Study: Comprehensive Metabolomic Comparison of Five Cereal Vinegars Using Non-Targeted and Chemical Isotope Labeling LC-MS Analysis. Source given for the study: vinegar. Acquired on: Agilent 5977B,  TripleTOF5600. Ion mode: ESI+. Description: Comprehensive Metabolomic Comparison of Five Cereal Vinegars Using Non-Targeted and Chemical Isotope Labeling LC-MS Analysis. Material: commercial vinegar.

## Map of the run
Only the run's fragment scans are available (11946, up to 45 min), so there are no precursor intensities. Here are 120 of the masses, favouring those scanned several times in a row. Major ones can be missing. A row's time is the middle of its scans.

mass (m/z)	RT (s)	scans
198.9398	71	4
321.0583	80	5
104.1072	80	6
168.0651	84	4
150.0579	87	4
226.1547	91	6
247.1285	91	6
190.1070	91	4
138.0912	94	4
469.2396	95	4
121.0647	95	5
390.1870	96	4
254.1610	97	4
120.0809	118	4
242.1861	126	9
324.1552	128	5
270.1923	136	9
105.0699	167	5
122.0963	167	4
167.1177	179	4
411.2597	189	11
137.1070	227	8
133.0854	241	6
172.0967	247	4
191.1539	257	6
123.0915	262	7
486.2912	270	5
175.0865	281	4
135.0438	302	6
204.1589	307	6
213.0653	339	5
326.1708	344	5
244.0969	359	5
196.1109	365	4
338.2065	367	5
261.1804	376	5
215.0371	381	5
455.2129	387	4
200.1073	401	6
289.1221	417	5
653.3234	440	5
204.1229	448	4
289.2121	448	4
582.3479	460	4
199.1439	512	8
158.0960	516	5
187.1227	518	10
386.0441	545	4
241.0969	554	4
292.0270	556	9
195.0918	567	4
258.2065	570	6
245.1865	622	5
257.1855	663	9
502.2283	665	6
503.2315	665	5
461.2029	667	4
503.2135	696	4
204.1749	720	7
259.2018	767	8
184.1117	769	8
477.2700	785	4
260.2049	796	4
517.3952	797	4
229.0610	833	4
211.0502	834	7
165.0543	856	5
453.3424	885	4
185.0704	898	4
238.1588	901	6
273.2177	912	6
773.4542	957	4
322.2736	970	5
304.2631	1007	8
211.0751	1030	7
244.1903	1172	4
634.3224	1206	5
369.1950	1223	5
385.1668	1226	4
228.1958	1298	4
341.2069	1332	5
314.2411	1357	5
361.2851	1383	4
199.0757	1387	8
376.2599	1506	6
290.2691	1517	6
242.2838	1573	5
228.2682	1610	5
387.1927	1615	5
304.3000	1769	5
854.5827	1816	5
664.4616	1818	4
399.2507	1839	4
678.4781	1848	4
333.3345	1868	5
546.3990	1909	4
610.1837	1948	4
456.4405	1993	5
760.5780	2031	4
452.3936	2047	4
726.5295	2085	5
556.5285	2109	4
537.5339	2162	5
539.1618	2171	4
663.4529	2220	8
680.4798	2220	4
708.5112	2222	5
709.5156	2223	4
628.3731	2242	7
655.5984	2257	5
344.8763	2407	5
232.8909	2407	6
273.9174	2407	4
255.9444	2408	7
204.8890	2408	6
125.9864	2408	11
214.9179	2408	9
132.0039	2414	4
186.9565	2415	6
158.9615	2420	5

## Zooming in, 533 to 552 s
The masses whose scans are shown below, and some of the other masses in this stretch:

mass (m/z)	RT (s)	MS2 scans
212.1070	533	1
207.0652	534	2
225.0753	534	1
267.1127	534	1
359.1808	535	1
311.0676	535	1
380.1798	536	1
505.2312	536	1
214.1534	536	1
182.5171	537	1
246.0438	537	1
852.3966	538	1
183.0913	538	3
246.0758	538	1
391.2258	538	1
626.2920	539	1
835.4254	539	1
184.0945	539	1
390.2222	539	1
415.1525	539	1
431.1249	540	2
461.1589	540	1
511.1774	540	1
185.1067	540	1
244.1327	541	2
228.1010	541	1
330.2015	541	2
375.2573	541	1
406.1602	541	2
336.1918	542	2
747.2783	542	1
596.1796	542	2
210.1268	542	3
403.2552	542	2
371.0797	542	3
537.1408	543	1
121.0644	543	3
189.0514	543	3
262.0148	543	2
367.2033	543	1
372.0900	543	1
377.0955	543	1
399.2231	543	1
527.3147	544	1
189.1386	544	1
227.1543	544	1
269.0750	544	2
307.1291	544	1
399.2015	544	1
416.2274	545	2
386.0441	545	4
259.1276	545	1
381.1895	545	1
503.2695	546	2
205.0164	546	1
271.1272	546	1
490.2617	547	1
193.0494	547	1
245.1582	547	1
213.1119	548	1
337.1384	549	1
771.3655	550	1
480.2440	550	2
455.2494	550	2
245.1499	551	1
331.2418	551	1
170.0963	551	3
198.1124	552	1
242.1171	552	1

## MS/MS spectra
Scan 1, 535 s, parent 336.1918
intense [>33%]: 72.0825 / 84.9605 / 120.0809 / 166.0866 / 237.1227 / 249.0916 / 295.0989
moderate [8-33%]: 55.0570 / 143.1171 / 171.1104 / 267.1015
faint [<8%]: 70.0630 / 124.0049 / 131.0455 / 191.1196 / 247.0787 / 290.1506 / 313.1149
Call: Composition C17H26N3O4+; not identified further. Some main peaks are unassigned, so the spectrum may be mixed.

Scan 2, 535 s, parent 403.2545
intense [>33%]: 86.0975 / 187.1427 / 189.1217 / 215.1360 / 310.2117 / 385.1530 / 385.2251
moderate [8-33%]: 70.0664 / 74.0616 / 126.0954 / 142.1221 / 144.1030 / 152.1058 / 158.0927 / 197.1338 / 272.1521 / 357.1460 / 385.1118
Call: Best ion formula, uncertain: C18H35N4O6+. This scan alone may not settle the call.

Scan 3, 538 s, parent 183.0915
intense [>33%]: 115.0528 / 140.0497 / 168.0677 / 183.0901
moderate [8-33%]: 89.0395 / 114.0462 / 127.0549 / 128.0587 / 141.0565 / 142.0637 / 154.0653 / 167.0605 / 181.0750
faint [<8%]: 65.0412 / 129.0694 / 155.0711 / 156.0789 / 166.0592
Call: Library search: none. Formula: undetermined. Small ions: 127.0549 C10H7+, 89.0395 C7H5+.

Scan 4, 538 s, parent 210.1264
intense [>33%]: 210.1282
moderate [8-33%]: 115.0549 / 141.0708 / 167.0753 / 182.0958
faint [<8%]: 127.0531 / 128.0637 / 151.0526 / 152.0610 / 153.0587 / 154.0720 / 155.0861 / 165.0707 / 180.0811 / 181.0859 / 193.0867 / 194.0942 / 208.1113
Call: Best ion formula, uncertain: C15H16N+. This spectrum alone may not be enough to confirm it.

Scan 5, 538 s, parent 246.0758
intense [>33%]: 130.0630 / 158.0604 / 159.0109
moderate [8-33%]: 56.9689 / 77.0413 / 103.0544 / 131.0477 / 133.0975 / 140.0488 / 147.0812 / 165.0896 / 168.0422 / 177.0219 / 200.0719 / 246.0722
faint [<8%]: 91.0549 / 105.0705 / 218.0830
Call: C13H12NO4+; most likely C13H11NO4 as [M+H]+. No structure assigned. Estimated probability 0.74.
Peak assignments:
  218.0830 = C12H12NO3+ (loss of CO)
  200.0719 = C12H10NO2+ (loss of CH2O2)
  168.0422 = C8H8O4+•
  158.0604 = C10H8NO+ (loss of C3H4O3)
  147.0812 = C10H11O+ (loss of C3HNO3)
  140.0488 = C10H6N+ (loss of C3H6O4)
  105.0705 = C8H9+ (loss of C5H3NO4)
  103.0544 = C8H7+ (loss of C5H5NO4)
  91.0549 = C7H7+ (loss of C6H5NO4)

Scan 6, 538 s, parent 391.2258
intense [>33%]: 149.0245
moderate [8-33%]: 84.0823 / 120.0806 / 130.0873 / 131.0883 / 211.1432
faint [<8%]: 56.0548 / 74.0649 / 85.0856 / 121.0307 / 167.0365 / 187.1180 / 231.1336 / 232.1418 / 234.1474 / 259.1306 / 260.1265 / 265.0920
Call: C17H32N3O7+; most likely C17H31N3O7 as [M+H]+. No structure assigned. What was isolated is the M+1 isotope of that ion. Estimated probability 0.71.

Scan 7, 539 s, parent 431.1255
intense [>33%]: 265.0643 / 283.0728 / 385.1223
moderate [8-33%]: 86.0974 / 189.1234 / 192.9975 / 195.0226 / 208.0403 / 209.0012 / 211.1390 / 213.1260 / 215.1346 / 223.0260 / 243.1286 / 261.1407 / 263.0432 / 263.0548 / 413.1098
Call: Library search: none. Ranked ion formulas (unconfirmed): C21H23N2O6S+ 0.56. Top candidate: [M+H]+ of C21H22N2O6S. Assuming C21H23N2O6S+: assigned product ions: 385.1223 C20H21N2O4S+, 283.0728 C15H11N2O4+, 261.1407 C18H17N2+, 223.0260 C7H11O6S+, 209.0012 C8H5N2O3S+, 86.0974 C5H12N+. Mass differences fit CH2O2 to 385.1223.

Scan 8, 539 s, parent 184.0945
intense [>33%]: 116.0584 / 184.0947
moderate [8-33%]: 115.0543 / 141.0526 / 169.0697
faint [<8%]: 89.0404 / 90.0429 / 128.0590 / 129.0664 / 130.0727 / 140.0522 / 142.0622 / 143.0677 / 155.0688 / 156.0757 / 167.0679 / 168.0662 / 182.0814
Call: Best ion formula, uncertain: C12H11N2+. What was isolated is the M+1 isotope of that ion.

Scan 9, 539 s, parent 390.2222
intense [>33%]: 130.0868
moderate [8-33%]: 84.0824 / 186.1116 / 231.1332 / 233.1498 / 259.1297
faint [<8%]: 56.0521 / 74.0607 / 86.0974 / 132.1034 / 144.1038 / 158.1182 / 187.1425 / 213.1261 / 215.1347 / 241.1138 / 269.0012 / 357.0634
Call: C17H32N3O7+; most likely C17H31N3O7 as [M+H]+. No structure assigned. Estimated probability 0.77.
Peak assignments:
  259.1297 = C11H19N2O5+ (loss of C6H13NO2)
  233.1498 = C10H21N2O4+ (loss of C7H11NO3)
  231.1332 = C10H19N2O4+ (loss of C7H13NO3)
  186.1116 = C9H16NO3+
  132.1034 = C6H14NO2+
  130.0868 = C6H12NO2+
  74.0607 = C3H8NO+

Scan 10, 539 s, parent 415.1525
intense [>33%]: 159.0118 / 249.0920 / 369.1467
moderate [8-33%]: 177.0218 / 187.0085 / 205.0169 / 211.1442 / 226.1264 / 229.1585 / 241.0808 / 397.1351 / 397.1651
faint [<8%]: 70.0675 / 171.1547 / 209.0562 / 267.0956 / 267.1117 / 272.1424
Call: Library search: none. Ranked ion formulas (unconfirmed): C18H27N2O7S+ 0.47. Mass differences fit CH2O2 to 369.1467.

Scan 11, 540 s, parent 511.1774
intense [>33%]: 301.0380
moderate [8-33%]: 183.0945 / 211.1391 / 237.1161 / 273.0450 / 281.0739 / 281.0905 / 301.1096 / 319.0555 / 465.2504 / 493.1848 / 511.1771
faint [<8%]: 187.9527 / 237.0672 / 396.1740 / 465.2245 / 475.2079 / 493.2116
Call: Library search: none. Ranked ion formulas (unconfirmed): C24H32KN4O4S+ 0.72. Top candidate: [M+K]+ of C24H32N4O4S. Assuming C24H32KN4O4S+: assigned ions: 319.0555 C18H16KOS+, 281.0905 C11H18KN2O4+, 183.0945 C9H15N2S+.

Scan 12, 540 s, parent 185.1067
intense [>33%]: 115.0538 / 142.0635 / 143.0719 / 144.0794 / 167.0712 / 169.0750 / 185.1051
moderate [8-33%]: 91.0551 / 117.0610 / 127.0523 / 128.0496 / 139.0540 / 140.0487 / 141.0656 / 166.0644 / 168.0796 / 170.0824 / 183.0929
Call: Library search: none. Formula: undetermined. Mass differences fit C2H7N to 140.0487. Small ions: 170.0824 C8H12NO3+, 128.0496 C9H6N+, 91.0551 C7H7+.

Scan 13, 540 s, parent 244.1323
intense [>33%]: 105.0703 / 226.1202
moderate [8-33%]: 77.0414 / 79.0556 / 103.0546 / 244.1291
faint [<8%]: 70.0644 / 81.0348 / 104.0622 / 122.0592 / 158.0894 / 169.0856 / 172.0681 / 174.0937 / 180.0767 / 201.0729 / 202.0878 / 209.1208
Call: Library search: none. Formula: undetermined. Small ions: 105.0703 C8H9+, 103.0546 C8H7+.

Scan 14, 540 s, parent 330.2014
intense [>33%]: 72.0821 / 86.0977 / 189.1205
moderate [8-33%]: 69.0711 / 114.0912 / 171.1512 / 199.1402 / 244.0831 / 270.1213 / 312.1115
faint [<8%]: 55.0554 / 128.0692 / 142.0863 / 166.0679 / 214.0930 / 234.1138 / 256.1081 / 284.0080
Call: Best ion formula, uncertain: C15H28N3O5+. Estimated probability 0.81.
Peak assignments:
  142.0863 = C7H12NO2+ (loss of C8H16N2O3)
  114.0912 = C6H12NO+
  86.0977 = C5H12N+
  69.0711 = C5H9+
  55.0554 = C4H7+

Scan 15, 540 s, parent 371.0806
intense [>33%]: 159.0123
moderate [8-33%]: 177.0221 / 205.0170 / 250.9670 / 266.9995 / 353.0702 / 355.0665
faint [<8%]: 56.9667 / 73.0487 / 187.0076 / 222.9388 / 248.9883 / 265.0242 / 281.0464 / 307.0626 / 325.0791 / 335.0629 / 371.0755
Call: Reads as iron adduct ion (FeC18H21NO4+). Estimated probability 0.54.

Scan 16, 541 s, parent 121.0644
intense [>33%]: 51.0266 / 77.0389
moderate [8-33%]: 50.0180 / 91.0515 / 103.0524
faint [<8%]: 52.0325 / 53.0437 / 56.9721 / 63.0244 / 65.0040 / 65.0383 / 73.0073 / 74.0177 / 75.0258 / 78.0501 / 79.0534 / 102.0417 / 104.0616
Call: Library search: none. Formula: undetermined. Small ions: 77.0389 C6H5+, 65.0383 C5H5+.

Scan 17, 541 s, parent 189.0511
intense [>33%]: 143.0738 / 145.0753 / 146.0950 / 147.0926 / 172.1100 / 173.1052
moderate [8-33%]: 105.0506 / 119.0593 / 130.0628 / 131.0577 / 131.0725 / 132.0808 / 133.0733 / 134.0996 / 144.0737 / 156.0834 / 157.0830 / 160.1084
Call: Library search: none. Formula: undetermined.

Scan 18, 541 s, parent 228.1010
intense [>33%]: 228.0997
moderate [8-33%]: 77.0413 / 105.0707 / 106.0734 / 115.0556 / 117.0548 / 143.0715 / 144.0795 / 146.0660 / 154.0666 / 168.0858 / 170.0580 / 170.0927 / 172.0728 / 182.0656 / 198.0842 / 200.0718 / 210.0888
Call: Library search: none. Formula: undetermined. Small ions: 115.0556 C9H7+, 105.0707 C8H9+.

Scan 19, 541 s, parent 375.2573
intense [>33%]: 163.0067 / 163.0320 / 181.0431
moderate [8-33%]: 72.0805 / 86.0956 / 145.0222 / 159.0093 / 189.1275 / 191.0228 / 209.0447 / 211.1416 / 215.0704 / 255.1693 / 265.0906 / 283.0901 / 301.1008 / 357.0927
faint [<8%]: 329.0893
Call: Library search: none. Formula: undetermined. Small ions: 86.0956 C5H12N+, 72.0805 C4H10N+.

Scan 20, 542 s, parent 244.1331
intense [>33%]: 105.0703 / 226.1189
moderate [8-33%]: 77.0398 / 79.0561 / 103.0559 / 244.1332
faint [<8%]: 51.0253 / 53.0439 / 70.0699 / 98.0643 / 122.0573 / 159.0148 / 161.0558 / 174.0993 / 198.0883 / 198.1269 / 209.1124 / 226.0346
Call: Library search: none. Formula: undetermined. Small ions: 105.0703 C8H9+, 77.0398 C6H5+.

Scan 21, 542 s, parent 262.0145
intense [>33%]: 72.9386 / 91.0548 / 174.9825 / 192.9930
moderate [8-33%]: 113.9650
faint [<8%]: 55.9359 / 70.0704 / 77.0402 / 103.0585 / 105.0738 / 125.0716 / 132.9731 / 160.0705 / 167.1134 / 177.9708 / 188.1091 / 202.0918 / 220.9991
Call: Likely metal adduct ion. Estimated probability 0.57.

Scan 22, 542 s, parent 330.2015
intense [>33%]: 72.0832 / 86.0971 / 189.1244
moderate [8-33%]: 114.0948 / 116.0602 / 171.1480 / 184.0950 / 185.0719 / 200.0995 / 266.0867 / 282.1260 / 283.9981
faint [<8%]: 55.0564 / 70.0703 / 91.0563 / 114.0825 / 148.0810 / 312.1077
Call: Best ion formula, uncertain: C15H28N3O5+. Estimated probability 0.80.
Peak assignments:
  189.1244 = C8H17N2O3+ (loss of C7H11NO2)
  86.0971 = C5H12N+

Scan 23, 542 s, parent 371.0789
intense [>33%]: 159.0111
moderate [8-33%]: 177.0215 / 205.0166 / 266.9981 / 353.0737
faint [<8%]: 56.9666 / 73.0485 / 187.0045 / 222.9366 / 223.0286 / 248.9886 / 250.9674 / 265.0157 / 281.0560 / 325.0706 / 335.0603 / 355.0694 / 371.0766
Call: Reads as iron adduct ion (FeC18H21NO4+). Estimated probability 0.54.

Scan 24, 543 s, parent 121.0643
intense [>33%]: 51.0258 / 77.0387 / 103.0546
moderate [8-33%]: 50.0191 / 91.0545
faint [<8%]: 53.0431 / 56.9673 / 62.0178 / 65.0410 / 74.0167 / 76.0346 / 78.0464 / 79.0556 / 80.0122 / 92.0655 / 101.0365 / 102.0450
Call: Composition C8H9O+; not identified further. Estimated probability 1.00.
Peak assignments:
  103.0546 = C8H7+ (loss of H2O)
  91.0545 = C7H7+ (loss of CH2O)
  77.0387 = C6H5+ (loss of C2H4O)

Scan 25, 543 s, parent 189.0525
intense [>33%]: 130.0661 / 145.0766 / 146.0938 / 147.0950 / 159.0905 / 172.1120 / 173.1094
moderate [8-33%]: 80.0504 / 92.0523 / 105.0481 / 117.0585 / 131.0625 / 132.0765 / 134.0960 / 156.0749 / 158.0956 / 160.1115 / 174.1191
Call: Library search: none. Formula: undetermined.

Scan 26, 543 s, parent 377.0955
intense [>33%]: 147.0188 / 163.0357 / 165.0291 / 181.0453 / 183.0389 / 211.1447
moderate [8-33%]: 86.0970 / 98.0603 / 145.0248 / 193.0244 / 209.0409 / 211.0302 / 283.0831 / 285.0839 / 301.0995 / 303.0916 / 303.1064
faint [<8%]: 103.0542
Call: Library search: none. Formula: undetermined. Small ions: 103.0542 C8H7+, 86.0970 C5H12N+.

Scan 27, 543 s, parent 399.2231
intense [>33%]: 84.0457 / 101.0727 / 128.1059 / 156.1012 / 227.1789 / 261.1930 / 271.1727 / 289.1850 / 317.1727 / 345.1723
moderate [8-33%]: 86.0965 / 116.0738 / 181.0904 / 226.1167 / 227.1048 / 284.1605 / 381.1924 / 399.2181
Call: Best ion formula, uncertain: C18H31N4O6+. This spectrum alone may not be enough to confirm it. Estimated probability 0.58.
Peak assignments:
  381.1924 = C18H27N3O6+•
  317.1727 = C14H25N2O6+ (loss of C4H6N2)
  284.1605 = C13H22N3O4+ (loss of C5H9NO2)
  261.1930 = C11H25N4O3+ (loss of C7H6O3)
  227.1048 = C10H15N2O4+ (loss of C8H16N2O2)
  86.0965 = C5H12N+
  84.0457 = C4H6NO+

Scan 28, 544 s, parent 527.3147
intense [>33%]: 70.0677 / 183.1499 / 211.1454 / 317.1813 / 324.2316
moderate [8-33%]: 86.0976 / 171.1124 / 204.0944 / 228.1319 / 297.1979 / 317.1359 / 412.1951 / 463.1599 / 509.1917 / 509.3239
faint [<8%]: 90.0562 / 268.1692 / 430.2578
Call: Tentatively CC(C)CC(NC(=O)CNC(=O)C(CC(C)C)NC(=O)C1CCCN1)C(=O)NCC(=O)NC(C)C(=O)O or a related isomer (C24H42N6O7, [M+H]+). Estimated probability 0.52.
Peak assignments:
  430.2578 = C20H36N3O7+ (loss of C4H7N3)
  317.1813 = C13H25N4O5+
  317.1359 = C13H21N2O7+
  268.1692 = C18H22NO+
  228.1319 = C5H18N5O5+
  211.1454 = C11H19N2O2+
  204.0944 = C16H12+•
  183.1499 = C10H19N2O+
  171.1124 = C8H15N2O2+
  90.0562 = C3H8NO2+
  86.0976 = C5H12N+

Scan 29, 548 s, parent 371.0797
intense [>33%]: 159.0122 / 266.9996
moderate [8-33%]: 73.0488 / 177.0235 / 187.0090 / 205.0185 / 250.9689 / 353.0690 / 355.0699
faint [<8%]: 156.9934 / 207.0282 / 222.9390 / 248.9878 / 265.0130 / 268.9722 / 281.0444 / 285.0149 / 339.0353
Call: Reads as iron adduct ion (FeC18H21NO4+). Estimated probability 0.54.

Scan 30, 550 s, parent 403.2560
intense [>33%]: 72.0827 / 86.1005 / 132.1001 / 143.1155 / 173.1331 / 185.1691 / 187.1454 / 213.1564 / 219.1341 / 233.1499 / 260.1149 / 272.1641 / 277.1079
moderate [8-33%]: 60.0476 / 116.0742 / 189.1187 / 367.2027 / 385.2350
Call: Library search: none. Formula: undetermined. Small ions: 173.1331 C13H17+.

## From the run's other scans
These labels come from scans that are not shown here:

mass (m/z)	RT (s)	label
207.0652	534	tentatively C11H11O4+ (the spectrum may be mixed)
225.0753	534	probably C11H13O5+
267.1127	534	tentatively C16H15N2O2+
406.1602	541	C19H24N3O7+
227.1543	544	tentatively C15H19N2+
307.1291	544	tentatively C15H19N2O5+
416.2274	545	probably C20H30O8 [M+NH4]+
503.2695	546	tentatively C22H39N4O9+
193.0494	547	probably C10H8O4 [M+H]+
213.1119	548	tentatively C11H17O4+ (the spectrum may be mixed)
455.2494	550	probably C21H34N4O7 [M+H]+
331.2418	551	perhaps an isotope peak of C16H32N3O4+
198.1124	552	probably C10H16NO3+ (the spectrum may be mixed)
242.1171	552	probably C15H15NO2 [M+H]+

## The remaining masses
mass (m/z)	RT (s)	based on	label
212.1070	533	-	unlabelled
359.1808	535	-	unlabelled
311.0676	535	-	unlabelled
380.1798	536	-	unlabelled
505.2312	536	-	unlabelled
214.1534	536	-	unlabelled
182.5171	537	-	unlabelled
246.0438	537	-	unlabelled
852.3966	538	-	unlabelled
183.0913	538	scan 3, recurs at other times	unlabelled (perhaps background, or a peak's tail)
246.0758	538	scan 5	probably C13H11NO4 [M+H]+
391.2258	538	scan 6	perhaps an isotope peak of C17H32N3O7+
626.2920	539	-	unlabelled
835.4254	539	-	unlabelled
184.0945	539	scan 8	perhaps an isotope peak of C12H11N2+
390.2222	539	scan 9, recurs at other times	probably C17H31N3O7 [M+H]+ (perhaps background, or a peak's tail)
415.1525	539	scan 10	unlabelled
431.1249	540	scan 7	unlabelled
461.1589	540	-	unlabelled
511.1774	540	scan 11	unlabelled
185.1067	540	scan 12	unlabelled
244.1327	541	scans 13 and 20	unlabelled
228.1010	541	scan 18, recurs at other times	unlabelled (perhaps background, or a peak's tail)
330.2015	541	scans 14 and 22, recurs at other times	tentatively C15H28N3O5+ (perhaps background, or a peak's tail)
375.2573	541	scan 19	unlabelled
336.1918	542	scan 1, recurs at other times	probably C17H26N3O4+ (the spectrum may be mixed) (perhaps background, or a peak's tail)
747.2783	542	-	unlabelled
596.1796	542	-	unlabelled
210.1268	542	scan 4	tentatively C15H16N+
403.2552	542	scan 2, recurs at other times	tentatively C18H35N4O6+ (perhaps background, or a peak's tail)
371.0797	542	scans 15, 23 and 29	probably an iron adduct ion
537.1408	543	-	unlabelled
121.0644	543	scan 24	C8H9O+
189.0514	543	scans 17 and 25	unlabelled
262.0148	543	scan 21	probably a metal adduct ion
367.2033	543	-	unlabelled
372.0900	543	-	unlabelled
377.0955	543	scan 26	unlabelled
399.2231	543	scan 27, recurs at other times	tentatively C18H31N4O6+ (perhaps background, or a peak's tail)
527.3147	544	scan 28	tentatively CC(C)CC(NC(=O)CNC(=O)C(CC(C)C)NC(=O)C1CCCN1)C(=O)NCC(=O)NC(C)C(=O)O or an isomer, C24H42N6O7 [M+H]+
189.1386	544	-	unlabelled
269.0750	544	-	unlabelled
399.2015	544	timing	probably [M+H]+ of the molecule that gives 416.2274 (C20H30O8)
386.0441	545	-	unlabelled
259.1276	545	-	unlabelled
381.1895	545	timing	probably [M+H-H2O]+ of the molecule that gives 416.2274 (C20H30O8)
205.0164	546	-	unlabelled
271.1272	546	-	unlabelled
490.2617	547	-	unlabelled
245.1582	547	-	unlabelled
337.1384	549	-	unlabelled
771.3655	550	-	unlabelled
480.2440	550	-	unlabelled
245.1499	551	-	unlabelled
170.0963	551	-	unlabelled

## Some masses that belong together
- At 545 s, 3 masses probably come from one molecule, C20H30O8: 416.2274 [M+NH4]+, 399.2015 [M+H]+ and 381.1895 [M+H-H2O]+.